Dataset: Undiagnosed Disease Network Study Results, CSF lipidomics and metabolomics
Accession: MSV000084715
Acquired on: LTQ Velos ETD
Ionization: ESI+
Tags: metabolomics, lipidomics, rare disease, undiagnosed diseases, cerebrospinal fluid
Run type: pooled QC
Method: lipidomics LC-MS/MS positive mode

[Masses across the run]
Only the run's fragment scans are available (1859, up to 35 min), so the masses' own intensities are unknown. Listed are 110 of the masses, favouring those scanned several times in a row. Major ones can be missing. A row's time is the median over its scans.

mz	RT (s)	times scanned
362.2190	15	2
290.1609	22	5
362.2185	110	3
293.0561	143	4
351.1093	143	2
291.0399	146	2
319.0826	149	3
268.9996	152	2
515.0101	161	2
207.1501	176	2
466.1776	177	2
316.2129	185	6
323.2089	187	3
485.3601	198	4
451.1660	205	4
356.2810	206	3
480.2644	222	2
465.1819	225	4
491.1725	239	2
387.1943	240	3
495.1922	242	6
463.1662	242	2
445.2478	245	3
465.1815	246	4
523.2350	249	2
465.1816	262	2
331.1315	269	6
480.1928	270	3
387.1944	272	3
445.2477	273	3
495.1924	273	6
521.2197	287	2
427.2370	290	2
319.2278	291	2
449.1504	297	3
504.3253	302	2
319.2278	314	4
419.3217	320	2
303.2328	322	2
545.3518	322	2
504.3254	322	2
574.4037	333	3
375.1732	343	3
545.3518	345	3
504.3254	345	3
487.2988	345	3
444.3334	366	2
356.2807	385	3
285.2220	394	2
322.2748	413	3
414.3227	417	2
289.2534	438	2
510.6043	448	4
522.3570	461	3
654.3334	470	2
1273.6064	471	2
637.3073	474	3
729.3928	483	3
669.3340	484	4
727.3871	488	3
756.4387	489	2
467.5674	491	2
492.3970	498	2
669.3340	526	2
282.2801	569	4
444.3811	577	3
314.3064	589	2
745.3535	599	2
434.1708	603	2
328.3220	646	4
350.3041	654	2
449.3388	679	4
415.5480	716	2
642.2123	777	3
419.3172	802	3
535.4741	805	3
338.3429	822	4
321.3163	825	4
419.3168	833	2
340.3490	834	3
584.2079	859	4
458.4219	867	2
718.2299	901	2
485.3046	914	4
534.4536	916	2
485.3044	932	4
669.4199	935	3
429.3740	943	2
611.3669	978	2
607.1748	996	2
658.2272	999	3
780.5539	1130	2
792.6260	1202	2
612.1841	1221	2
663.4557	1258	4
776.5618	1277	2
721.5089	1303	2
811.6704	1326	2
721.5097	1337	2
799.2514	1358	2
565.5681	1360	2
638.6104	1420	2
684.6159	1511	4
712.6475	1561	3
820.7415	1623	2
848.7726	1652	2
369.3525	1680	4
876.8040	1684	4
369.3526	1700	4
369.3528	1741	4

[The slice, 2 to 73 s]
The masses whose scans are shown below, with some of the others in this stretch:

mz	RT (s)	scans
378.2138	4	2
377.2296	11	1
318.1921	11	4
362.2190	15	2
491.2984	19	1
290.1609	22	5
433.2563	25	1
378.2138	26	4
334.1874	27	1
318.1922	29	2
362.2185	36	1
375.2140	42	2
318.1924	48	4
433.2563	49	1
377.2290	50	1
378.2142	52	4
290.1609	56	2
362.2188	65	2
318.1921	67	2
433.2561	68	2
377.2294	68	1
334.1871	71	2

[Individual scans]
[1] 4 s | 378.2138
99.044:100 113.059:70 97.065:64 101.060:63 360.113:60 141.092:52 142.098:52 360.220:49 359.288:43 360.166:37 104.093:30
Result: C17H32NO8+; most likely C17H28O8 as [M+NH4]+. No structure assigned. A better scan would help confirm this. Confidence 0.70.
Annotated peaks:
  m/z 97.065 C6H9O+
  m/z 99.044 C5H7O2+
  m/z 101.060 C5H9O2+
  m/z 113.059 C6H9O2+
  m/z 141.092 C8H13O2+

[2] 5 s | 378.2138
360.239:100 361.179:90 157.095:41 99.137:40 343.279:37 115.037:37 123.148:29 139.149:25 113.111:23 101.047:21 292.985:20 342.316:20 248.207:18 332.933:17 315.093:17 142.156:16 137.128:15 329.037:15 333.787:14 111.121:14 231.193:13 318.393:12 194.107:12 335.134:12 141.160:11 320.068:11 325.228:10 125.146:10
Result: Tentative composition C17H32NO8+. A better scan would help confirm this. Much of the strong signal is not assigned to this ion.

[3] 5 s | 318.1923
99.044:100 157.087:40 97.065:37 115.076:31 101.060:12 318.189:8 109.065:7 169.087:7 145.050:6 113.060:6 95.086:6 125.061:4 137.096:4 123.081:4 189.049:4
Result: C15H28NO6+; most likely C15H24O6 as [M+NH4]+. No structure assigned. Confidence 0.88.
Annotated peaks:
  m/z 95.086 C7H11+
  m/z 97.065 C6H9O+
  m/z 99.044 C5H7O2+
  m/z 101.060 C5H9O2+
  m/z 109.065 C7H9O+
  m/z 113.060 C6H9O2+
  m/z 115.076 C6H11O2+
  m/z 123.081 C8H11O+
  m/z 125.061 C7H9O2+
  m/z 137.096 C9H13O+
  m/z 145.050 C6H9O4+
  m/z 157.087 C8H13O3+
  m/z 169.087 C9H13O3+
  m/z 318.189 C15H28NO6+ (precursor)
Chance of each structure for C15H24O6 [M+NH4]+:
  CC=COC1C(C2COC(C)(C)O2)OC2OC(C)(C)OC21, p=11%
  other, p=89%

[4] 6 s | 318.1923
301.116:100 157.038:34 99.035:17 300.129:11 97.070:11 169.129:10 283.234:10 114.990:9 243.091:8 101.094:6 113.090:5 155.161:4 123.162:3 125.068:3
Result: The ion is C15H28NO6+. A better scan would help confirm this. Much of the strong signal is not assigned to this ion.

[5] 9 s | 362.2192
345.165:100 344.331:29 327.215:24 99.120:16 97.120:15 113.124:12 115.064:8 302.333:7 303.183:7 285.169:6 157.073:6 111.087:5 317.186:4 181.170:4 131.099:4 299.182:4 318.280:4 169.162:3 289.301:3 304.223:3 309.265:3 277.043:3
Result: Tentative composition C17H32NO7+. This spectrum alone may not be enough to confirm it. Much of the strong signal is not assigned to this ion.

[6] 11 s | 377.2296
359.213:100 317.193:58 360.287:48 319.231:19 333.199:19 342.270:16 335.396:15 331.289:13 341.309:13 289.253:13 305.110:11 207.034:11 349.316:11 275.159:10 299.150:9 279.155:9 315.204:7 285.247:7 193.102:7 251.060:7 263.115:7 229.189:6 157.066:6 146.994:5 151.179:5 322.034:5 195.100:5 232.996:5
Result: Tentative composition C20H34NaO5+. A better scan would help confirm this. Much of the strong signal is not assigned to this ion.

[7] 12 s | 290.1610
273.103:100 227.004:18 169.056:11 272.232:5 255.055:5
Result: The ion is C13H24NO6+. A better scan would help confirm this. Much of the strong signal is not assigned to this ion.

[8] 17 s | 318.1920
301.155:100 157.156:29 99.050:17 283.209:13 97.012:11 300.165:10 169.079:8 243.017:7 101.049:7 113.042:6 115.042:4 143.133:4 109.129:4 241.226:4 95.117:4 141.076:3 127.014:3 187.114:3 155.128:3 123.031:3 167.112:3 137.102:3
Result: The ion is C15H28NO6+. A better scan would help confirm this.

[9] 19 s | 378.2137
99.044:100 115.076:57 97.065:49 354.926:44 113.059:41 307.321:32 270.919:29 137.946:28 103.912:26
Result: Tentative composition C17H32NO8+. Confidence 0.68.
Annotated peaks:
  m/z 97.065 C6H9O+
  m/z 99.044 C5H7O2+
  m/z 115.076 C6H11O2+
Chance of each structure for C17H28O8 [M+NH4]+:
  CC(=O)CCC1(C)OCC(COC(=O)CCC2(C)OCC(CO)O2)O1, p=12%
  CC(=O)CCC(=O)OCCCCOC(=O)CCC1(C)OCC(CO)O1, p=3%
  other, p=85%

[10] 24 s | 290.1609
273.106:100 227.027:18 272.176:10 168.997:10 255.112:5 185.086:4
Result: The ion is C13H24NO6+. A better scan would help confirm this. Much of the strong signal is not assigned to this ion.

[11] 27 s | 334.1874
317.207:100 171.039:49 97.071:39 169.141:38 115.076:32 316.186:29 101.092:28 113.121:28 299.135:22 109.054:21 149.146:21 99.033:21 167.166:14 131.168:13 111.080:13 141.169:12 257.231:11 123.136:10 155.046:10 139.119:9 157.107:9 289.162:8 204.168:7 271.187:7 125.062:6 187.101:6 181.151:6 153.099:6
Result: Small ions: 155.046 C6H7N2O3+, 115.076 C6H11O2+. No formula scored well. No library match.

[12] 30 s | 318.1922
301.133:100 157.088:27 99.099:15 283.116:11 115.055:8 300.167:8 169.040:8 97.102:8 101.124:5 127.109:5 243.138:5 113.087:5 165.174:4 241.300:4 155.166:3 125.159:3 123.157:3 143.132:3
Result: The ion is C15H28NO6+. A better scan would help confirm this. Much of the strong signal is not assigned to this ion.

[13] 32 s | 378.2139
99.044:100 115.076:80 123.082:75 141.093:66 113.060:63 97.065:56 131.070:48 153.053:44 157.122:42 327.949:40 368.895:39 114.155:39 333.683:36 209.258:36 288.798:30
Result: Tentative composition C17H32NO8+. This spectrum alone may not be enough to confirm it. Confidence 0.57.
Annotated peaks:
  m/z 97.065 C6H9O+
  m/z 99.044 C5H7O2+
  m/z 113.060 C6H9O2+
  m/z 115.076 C6H11O2+
  m/z 123.082 C8H11O+
  m/z 131.070 C6H11O3+
  m/z 157.122 C9H17O2+

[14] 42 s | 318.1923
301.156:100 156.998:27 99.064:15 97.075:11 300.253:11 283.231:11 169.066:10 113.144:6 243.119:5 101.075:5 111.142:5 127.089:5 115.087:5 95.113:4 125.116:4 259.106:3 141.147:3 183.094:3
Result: The ion is C15H28NO6+. A better scan would help confirm this. Much of the strong signal is not assigned to this ion.

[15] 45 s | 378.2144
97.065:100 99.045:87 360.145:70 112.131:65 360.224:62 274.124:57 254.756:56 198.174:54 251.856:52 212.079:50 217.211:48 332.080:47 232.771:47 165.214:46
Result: Tentative composition C17H32NO8+. A better scan would help confirm this.

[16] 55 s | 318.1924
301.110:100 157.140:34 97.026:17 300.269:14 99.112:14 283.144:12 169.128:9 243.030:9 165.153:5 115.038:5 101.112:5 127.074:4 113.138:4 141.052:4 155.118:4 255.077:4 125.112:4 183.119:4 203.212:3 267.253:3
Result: The ion is C15H28NO6+. A better scan would help confirm this. Much of the strong signal is not assigned to this ion.

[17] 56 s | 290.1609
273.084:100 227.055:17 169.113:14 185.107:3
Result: The ion is C13H24NO6+. A better scan would help confirm this. Much of the strong signal is not assigned to this ion.

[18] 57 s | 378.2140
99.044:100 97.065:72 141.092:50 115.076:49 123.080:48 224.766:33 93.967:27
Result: C17H32NO8+; most likely C17H28O8 as [M+NH4]+. No structure assigned. A better scan would help confirm this. Confidence 0.82.
Annotated peaks:
  m/z 97.065 C6H9O+
  m/z 99.044 C5H7O2+
  m/z 115.076 C6H11O2+
  m/z 123.080 C8H11O+
  m/z 141.092 C8H13O2+
Chance of each structure for C17H28O8 [M+NH4]+:
  C(OCC(COCC1CO1)(COCC1CO1)COCC1CO1)C1CO1, p=30%
  CCC(=O)OCC(COC(=O)CC)(COC(=O)CC)COC(=O)CC, p=4%
  other, p=66%

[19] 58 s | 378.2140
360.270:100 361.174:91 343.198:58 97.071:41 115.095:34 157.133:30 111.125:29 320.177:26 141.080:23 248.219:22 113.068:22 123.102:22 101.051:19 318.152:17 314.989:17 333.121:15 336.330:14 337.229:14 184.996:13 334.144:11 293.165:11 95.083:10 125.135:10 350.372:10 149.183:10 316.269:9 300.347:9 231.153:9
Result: Tentative composition C17H32NO8+. A better scan would help confirm this.

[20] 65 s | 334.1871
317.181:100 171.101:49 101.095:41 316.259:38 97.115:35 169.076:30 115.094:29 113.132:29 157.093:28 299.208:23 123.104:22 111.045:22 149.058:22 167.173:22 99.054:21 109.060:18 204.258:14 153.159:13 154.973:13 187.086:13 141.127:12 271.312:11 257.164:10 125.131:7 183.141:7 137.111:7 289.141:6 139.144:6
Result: No formula scored well. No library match.

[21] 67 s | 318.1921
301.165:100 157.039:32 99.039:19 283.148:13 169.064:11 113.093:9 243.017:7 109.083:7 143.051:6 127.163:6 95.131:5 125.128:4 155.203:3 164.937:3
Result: The ion is C15H28NO6+. A better scan would help confirm this.

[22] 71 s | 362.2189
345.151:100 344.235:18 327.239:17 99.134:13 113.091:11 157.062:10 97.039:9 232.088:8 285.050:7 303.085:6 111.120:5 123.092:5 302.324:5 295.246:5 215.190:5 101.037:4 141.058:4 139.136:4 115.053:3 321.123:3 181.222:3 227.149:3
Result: Tentative composition C17H32NO7+. A better scan would help confirm this. Much of the strong signal is not assigned to this ion.

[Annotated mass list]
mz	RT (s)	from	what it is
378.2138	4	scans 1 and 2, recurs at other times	probably C17H28O8 [M+NH4]+ (perhaps background, or a peak's tail)
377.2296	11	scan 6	tentatively C20H34NaO5+ (the spectrum may be mixed)
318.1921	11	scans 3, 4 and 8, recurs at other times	probably C15H24O6 [M+NH4]+ (perhaps background, or a peak's tail)
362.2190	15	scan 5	tentatively C17H32NO7+ (the spectrum may be mixed)
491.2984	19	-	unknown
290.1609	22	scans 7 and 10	probably C13H24NO6+ (the spectrum may be mixed)
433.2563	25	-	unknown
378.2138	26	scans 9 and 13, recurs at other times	tentatively C17H32NO8+ (perhaps background, or a peak's tail)
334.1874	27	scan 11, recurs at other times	unknown (perhaps background, or a peak's tail)
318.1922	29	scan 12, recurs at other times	probably C15H28NO6+ (the spectrum may be mixed) (perhaps background, or a peak's tail)
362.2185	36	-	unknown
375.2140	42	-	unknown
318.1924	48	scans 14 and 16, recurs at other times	probably C15H28NO6+ (the spectrum may be mixed) (perhaps background, or a peak's tail)
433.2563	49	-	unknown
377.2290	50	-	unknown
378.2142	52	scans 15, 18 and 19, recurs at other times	probably C17H28O8 [M+NH4]+ (perhaps background, or a peak's tail)
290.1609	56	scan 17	probably C13H24NO6+ (the spectrum may be mixed)
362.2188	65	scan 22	tentatively C17H32NO7+ (the spectrum may be mixed)
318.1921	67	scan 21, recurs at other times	probably C15H28NO6+ (perhaps background, or a peak's tail)
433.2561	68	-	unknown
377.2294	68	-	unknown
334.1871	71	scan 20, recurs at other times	unknown (perhaps background, or a peak's tail)